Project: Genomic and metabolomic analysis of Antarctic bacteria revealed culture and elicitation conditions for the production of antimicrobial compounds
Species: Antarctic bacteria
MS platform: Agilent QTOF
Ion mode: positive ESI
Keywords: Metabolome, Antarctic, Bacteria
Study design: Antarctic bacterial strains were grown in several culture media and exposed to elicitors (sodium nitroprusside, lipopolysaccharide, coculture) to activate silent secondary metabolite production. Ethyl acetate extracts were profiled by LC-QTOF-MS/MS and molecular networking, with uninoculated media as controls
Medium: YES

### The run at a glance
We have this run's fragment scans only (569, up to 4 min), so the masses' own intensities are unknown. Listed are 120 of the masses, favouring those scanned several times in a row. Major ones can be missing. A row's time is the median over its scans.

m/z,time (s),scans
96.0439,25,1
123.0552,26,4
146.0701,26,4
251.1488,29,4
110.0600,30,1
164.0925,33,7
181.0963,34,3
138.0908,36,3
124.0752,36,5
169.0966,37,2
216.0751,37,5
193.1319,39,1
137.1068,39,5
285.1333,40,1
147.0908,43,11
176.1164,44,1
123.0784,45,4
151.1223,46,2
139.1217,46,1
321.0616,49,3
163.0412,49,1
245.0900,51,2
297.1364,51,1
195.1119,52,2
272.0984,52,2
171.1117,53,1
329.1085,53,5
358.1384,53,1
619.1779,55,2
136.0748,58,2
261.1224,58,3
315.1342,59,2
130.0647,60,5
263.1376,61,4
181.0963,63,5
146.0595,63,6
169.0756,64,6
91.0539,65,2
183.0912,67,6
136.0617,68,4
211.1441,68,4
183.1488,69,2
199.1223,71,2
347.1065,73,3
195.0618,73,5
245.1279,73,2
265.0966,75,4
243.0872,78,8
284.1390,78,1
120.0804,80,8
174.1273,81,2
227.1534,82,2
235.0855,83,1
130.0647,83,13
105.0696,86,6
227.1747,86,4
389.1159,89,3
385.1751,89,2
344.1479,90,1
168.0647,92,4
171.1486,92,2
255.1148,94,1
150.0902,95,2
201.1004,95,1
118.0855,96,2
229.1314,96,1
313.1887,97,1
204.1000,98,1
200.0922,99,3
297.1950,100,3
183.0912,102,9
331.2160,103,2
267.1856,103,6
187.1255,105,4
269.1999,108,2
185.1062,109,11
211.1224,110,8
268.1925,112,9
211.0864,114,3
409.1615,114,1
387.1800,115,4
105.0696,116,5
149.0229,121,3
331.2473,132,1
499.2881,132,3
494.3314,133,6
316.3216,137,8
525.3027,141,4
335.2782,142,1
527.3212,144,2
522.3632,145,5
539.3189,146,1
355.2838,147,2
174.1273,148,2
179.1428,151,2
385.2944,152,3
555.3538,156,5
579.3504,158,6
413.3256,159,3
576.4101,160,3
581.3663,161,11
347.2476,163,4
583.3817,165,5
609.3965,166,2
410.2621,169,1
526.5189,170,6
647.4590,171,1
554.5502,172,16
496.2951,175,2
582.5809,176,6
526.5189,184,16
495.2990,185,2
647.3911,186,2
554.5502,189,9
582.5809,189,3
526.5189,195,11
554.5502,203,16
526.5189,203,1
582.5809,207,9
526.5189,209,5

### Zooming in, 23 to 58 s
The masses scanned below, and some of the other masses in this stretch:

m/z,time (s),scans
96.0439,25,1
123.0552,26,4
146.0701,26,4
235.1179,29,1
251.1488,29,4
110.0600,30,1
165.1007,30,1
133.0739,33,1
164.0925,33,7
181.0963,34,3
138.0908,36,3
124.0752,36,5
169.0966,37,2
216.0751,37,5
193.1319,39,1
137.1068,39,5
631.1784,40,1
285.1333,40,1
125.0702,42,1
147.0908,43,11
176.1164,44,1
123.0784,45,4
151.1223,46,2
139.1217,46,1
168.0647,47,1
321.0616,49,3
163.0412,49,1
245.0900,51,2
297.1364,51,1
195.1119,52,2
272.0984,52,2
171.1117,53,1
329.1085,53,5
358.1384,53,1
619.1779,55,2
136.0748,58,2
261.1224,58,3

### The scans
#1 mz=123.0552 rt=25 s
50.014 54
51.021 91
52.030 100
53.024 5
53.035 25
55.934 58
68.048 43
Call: Likely Nicotinamide, NC(=O)c1cccnc1 (C6H6N2O, [M+H]+). This scan alone may not settle the call.
Structure candidates for C6H6N2O [M+H]+, most likely first:
Nicotinamide, NC(=O)c1cccnc1 0.78
not listed 0.22
Annotated peaks:
68.048 C4H6N+

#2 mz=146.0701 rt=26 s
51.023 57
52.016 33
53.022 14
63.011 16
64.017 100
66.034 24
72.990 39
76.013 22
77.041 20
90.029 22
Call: Small ions: 66.034 C4H4N+, 51.023 C4H3+.

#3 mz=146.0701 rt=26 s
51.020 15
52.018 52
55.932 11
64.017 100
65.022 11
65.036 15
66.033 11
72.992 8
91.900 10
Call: Ranked ion formulas (unconfirmed): C8H8N3+ 0.43. Small ions: 72.992 C2HO3+, 52.018 C3H2N+.

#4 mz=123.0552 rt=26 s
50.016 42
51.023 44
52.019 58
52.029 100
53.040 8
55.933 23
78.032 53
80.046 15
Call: Likely formula C6H6N2O ([M+H]+, ion C6H7N2O+). Class: Pyridines and derivatives.
Structure candidates, most likely first:
Nicotinamide, NC(=O)c1cccnc1 as [M+H]+ 0.37
pyridin-1-ium-1-carboxamide, NC(=O)[n+]1ccccc1 as [M+H]+ 0.05
[O-][NH+]=Cc1ccccn1 as [M+H]+ 0.05
Isonicotinamide, NC(=O)c1ccncc1 as [M+H]+ 0.04
2-phenyl-1-oxa-2-azonia-3-azanidacyclopropane, c1ccc([NH+]2[N-]O2)cc1 as [M+H]+ 0.03
not listed 0.46
Annotated peaks:
51.023 C4H3+
52.019 C3H2N+
78.032 C5H4N+

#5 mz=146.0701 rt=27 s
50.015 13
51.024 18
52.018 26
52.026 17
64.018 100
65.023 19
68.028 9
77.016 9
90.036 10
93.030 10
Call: Ranked ion formulas (unconfirmed): C8H8N3+ 0.44. Small ions: 64.018 C4H2N+, 52.018 C3H2N+, 51.024 C4H3+.

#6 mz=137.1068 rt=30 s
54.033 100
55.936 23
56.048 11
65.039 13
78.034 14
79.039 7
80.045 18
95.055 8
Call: Composition C8H13N2+; not identified further.
Structure candidates for C8H12N2 [M+H]+, most likely first:
Octanedinitrile, N#CCCCCCCC#N 0.14
N,N'-bis(prop-2-ynyl)ethane-1,2-diamine, C#CCNCCNCC#C 0.08
not listed 0.78
Annotated peaks:
54.033 C3H4N+
56.048 C3H6N+
65.039 C5H5+
78.034 C5H4N+

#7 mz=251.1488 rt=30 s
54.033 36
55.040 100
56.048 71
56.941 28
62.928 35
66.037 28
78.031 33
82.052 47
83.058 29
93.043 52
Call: Ranked ion formulas (unconfirmed): C12H19N4O2+ 0.09. Small ions: 56.048 C3H6N+, 54.033 C3H4N+.

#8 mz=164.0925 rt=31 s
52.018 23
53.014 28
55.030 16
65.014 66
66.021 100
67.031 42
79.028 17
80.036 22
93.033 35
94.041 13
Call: Likely 6-dimethylaminopurine, CN(C)c1ncnc2nc[nH]c12 (C7H9N5, [M+H]+).
Structure candidates for C7H9N5 [M+H]+, most likely first:
6-dimethylaminopurine, CN(C)c1ncnc2nc[nH]c12 0.86
not listed 0.14
Annotated peaks:
52.018 C3H2N+
53.014 C2HN2+
55.030 C2H3N2+
65.014 C3HN2+
79.028 C4H3N2+
94.041 C4H4N3+

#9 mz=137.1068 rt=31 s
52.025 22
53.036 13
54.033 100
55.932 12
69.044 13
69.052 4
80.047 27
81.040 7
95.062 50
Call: Likely formula C8H12N2 ([M+H]+, ion C8H13N2+).
Structure candidates for C8H12N2 [M+H]+, most likely first:
2,3,5,6-Tetramethylpyrazine, Cc1nc(C)c(C)nc1C 0.34
not listed 0.66
Annotated peaks:
54.033 C3H4N+
69.044 C3H5N2+
95.062 C5H7N2+

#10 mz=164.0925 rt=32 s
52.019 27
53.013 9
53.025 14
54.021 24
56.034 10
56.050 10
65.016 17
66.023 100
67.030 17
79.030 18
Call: Likely 6-dimethylaminopurine, CN(C)c1ncnc2nc[nH]c12 (C7H9N5, [M+H]+).
Structure candidates for C7H9N5 [M+H]+, most likely first:
6-dimethylaminopurine, CN(C)c1ncnc2nc[nH]c12 0.86
not listed 0.14
Annotated peaks:
52.019 C3H2N+
53.013 C2HN2+
56.050 C3H6N+
67.030 C3H3N2+
79.030 C4H3N2+

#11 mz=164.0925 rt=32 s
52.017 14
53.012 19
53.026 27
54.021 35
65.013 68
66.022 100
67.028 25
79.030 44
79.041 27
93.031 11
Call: Likely 6-dimethylaminopurine, CN(C)c1ncnc2nc[nH]c12 (C7H9N5, [M+H]+).
Structure candidates for C7H9N5 [M+H]+, most likely first:
6-dimethylaminopurine, CN(C)c1ncnc2nc[nH]c12 0.87
not listed 0.13
Annotated peaks:
52.017 C3H2N+
53.012 C2HN2+
65.013 C3HN2+
67.028 C3H3N2+
79.030 C4H3N2+

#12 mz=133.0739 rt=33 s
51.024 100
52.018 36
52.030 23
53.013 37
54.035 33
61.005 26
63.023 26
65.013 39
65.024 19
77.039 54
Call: Small ions: 53.013 C2HN2+, 52.018 C3H2N+, 51.024 C4H3+.

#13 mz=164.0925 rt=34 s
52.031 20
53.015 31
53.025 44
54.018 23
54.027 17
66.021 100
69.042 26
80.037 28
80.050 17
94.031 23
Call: Likely formula C7H9N5 ([M+H]+, ion C7H10N5+).
Annotated peaks:
53.015 C2HN2+
80.050 C5H6N+

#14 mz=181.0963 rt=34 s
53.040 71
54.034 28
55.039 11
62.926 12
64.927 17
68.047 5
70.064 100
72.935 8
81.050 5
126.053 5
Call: Composition C9H13N2O2+; not identified further. This scan alone may not settle the call.
Annotated peaks:
54.034 C3H4N+
70.064 C4H8N+
126.053 C6H8NO2+

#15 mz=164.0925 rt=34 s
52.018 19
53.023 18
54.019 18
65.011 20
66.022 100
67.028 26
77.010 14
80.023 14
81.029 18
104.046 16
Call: Likely 6-dimethylaminopurine, CN(C)c1ncnc2nc[nH]c12 (C7H9N5, [M+H]+). Class: Imidazopyrimidines.
Structure candidates for C7H9N5 [M+H]+, most likely first:
6-dimethylaminopurine, CN(C)c1ncnc2nc[nH]c12 0.78
N,N-dimethylpurin-4-amine, CN(C)C12N=CN=CC1=NC=N2 0.05
not listed 0.17
Annotated peaks:
52.018 C3H2N+
80.023 C3H2N3+

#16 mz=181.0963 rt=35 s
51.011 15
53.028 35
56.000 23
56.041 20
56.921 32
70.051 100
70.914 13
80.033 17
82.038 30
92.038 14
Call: Best ion formula, uncertain: C9H13N2O2+. This scan alone may not settle the call.

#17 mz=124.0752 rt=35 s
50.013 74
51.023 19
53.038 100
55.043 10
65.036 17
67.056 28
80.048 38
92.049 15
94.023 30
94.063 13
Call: Likely formula C7H9NO ([M+H]+, ion C7H10NO+).
Annotated peaks:
51.023 C4H3+
53.038 C4H5+
80.048 C5H6N+
92.049 C6H6N+
94.063 C6H8N+

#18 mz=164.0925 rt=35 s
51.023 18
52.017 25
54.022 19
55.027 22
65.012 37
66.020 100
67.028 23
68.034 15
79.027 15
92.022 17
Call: [M+H]+ of C7H9N5; best candidate, uncertain: 6-dimethylaminopurine, CN(C)c1ncnc2nc[nH]c12.
Structure candidates for C7H9N5 [M+H]+, most likely first:
6-dimethylaminopurine, CN(C)c1ncnc2nc[nH]c12 0.54
not listed 0.46
Annotated peaks:
51.023 C4H3+
52.017 C3H2N+
65.012 C3HN2+
67.028 C3H3N2+

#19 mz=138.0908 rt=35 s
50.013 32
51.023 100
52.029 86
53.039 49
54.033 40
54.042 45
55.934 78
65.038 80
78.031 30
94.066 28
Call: Composition C8H12NO+; not identified further.
Structure candidates for C8H11NO [M+H]+, most likely first:
Tyramine, NCCc1ccc(O)cc1 0.12
3-Dimethylaminophenol, CN(C)c1cccc(O)c1 0.03
1,2,3-trimethylpyridin-4-one, Cc1c(C)n(C)ccc1=O 0.03
not listed 0.82
Annotated peaks:
51.023 C4H3+
53.039 C4H5+
54.033 C3H4N+
65.038 C5H5+
94.066 C6H8N+

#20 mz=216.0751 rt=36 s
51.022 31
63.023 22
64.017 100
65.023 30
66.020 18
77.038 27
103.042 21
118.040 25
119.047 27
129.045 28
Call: Likely formula C11H9N3O2 ([M+H]+, ion C11H10N3O2+). This scan alone may not settle the call.
Annotated peaks:
51.022 C4H3+
63.023 C5H3+
64.017 C4H2N+
77.038 C6H5+
118.040 C6H4N3+
129.045 C8H5N2+

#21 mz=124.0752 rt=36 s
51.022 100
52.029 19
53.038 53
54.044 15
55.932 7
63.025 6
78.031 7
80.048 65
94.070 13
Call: Likely formula C7H9NO ([M+H]+, ion C7H10NO+). Class: Pyridines and derivatives.
Annotated peaks:
51.022 C4H3+
53.038 C4H5+
80.048 C5H6N+

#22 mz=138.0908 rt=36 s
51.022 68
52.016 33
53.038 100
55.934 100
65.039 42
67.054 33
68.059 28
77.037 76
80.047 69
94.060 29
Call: Likely formula C8H11NO ([M+H]+, ion C8H12NO+).
Annotated peaks:
51.022 C4H3+
53.038 C4H5+
65.039 C5H5+
67.054 C5H7+
77.037 C6H5+

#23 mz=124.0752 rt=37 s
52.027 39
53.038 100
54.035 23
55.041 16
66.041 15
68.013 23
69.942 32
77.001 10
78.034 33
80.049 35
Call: Likely formula C7H9NO ([M+H]+, ion C7H10NO+).
Annotated peaks:
53.038 C4H5+
54.035 C3H4N+
68.013 C3H2NO+
78.034 C5H4N+
80.049 C5H6N+

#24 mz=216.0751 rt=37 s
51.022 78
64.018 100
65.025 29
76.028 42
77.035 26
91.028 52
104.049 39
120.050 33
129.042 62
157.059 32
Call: Likely formula C11H9N3O2 ([M+H]+, ion C11H10N3O2+). This scan alone may not settle the call.
Annotated peaks:
51.022 C4H3+
64.018 C4H2N+
91.028 C5H3N2+
104.049 C7H6N+

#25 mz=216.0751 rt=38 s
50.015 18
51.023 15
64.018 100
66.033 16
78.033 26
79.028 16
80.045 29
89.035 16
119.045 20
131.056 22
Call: Likely formula C11H9N3O2 ([M+H]+, ion C11H10N3O2+). This scan alone may not settle the call.
Annotated peaks:
51.023 C4H3+
64.018 C4H2N+
66.033 C4H4N+
78.033 C5H4N+
79.028 C4H3N2+
89.035 C2H5N2O2+

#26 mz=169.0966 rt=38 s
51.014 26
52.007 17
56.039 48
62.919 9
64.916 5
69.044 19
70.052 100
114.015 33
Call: Best ion formula, uncertain: C8H13N2O2+.
Structure candidates for C8H12N2O2 [M+H]+, most likely first:
CC(C)(CO)C(=O)n1ccnc1 (in silico) 0.07
CC=COC(=O)C1CN=CNC1 0.03
not listed 0.90
Annotated peaks:
69.044 C3H5N2+

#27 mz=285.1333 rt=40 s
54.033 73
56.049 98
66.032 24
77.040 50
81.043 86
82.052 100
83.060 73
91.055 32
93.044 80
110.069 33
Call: Ranked ion formulas (unconfirmed): C15H17N4O2+ 0.50. The first would be C15H16N4O2 as [M+H]+. Assuming C15H17N4O2+: peaks explained: 110.069 C5H8N3+, 93.044 C5H5N2+, 91.055 C7H7+, 83.060 C4H7N2+, 81.043 C4H5N2+, 77.040 C6H5+, 56.049 C3H6N+, 54.033 C3H4N+.

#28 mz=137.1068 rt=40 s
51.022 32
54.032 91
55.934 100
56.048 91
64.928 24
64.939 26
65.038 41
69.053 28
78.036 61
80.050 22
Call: Likely formula C8H12N2 ([M+H]+, ion C8H13N2+).
Structure candidates for C8H12N2 [M+H]+, most likely first:
2,3,5,6-Tetramethylpyrazine, Cc1nc(C)c(C)nc1C 0.34
N-methyl-2-[[(2Z)-penta-2,4-dienylidene]amino]ethenamine, C=CC=CC=NC=CNC 0.12
2-N-ethenyl-1-N-[(Z)-prop-1-enyl]propane-1,2-diimine, C=CN=C(C)C=NC=CC 0.08
not listed 0.46
Annotated peaks:
51.022 C4H3+
54.032 C3H4N+
56.048 C3H6N+
65.038 C5H5+
80.050 C5H6N+

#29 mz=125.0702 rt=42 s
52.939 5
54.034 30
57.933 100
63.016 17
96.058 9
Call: Best ion formula, uncertain: C6H9N2O+. This scan alone may not settle the call. Much of the strong signal is not assigned to this ion.

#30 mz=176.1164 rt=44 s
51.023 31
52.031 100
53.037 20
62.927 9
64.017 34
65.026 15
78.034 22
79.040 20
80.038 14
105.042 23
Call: Likely formula C10H13N3 ([M+H]+, ion C10H14N3+). This scan alone may not settle the call.
Annotated peaks:
51.023 C4H3+
53.037 C4H5+
64.017 C4H2N+
78.034 C5H4N+

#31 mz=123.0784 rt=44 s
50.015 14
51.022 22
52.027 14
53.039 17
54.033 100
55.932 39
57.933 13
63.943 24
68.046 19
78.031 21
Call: Small ions: 54.033 C3H4N+, 53.039 C4H5+.

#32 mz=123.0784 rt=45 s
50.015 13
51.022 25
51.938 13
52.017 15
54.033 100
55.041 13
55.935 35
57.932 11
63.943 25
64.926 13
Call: Small ions: 54.033 C3H4N+, 52.017 C3H2N+.

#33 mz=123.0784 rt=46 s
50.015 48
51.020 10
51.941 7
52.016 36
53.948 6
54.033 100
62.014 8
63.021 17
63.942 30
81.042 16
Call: Small ions: 54.033 C3H4N+, 52.016 C3H2N+.

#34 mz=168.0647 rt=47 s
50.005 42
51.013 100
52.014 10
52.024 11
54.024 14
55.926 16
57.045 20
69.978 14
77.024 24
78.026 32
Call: Best ion formula, uncertain: C8H10NO3+. Much of the strong signal is not assigned to this ion.

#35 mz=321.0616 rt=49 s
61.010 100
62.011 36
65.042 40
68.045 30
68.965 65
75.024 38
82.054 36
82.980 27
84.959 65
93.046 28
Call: No confident match or formula.

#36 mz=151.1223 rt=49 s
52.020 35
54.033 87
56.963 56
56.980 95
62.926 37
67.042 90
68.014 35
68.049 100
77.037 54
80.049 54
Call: Likely formula C9H14N2 ([M+H]+, ion C9H15N2+).
Structure candidates for C9H14N2 [M+H]+, most likely first:
N#CCCCCN1C=CCC1 (in silico) 0.07
N-[3-(prop-2-enylideneamino)propyl]prop-2-en-1-imine, C=CC=NCCCN=CC=C 0.06
N-[(but-3-en-2-ylideneamino)methyl]but-3-en-2-imine, C=CC(C)=NCN=C(C)C=C 0.05
not listed 0.82
Annotated peaks:
54.033 C3H4N+
68.049 C4H6N+
77.037 C6H5+
80.049 C5H6N+

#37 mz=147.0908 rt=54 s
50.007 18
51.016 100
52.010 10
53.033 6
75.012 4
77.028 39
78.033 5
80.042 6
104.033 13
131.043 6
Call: Best ion formula, uncertain: C9H11N2+. Much of the strong signal is not assigned to this ion.

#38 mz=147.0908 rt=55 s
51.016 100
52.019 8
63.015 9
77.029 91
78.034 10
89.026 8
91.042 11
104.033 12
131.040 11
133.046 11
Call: Composition C9H11N2+; not identified further. This scan alone may not settle the call. Much of the strong signal is not assigned to this ion.

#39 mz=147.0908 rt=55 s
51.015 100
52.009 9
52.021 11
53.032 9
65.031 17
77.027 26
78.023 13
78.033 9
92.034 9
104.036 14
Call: Best ion formula, uncertain: C9H11N2+. Much of the strong signal is not assigned to this ion.

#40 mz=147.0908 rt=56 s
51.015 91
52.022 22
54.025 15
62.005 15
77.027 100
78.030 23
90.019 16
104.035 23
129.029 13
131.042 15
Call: Best ion formula, uncertain: C9H11N2+. Much of the strong signal is not assigned to this ion.

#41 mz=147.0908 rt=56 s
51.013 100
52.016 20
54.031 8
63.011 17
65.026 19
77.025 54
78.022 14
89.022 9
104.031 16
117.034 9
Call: Composition C9H11N2+; not identified further. Another ion of the same compound would help confirm this. Much of the strong signal is not assigned to this ion.

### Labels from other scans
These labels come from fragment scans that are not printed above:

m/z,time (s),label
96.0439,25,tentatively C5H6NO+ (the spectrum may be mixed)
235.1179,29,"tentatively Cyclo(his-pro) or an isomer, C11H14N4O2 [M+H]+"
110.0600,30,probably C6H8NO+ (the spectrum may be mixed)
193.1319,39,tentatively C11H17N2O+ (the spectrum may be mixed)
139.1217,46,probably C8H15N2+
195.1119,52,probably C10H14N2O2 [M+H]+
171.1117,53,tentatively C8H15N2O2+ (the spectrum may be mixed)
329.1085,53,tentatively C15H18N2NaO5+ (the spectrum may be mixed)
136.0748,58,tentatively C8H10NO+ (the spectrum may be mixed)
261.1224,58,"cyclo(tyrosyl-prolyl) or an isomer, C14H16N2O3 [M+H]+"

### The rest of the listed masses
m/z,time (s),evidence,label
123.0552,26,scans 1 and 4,"likely Nicotinamide, C6H6N2O [M+H]+"
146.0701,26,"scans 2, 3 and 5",unknown
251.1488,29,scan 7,unknown
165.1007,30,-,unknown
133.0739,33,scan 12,unknown
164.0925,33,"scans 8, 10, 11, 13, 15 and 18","likely 6-dimethylaminopurine, C7H9N5 [M+H]+"
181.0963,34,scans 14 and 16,probably C9H13N2O2+
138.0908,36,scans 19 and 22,probably C8H11NO [M+H]+
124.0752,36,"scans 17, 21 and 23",probably C7H9NO [M+H]+
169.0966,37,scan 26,tentatively C8H13N2O2+
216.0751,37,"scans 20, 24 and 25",probably C11H9N3O2 [M+H]+
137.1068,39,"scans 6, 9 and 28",probably C8H12N2 [M+H]+
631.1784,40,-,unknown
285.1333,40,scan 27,unknown
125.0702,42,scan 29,tentatively C6H9N2O+ (the spectrum may be mixed)
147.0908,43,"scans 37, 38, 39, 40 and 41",tentatively C9H11N2+ (the spectrum may be mixed)
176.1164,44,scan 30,probably C10H13N3 [M+H]+
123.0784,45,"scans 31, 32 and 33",unknown
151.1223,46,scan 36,probably C9H14N2 [M+H]+
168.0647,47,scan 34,tentatively C8H10NO3+ (the spectrum may be mixed)
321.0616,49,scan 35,unknown
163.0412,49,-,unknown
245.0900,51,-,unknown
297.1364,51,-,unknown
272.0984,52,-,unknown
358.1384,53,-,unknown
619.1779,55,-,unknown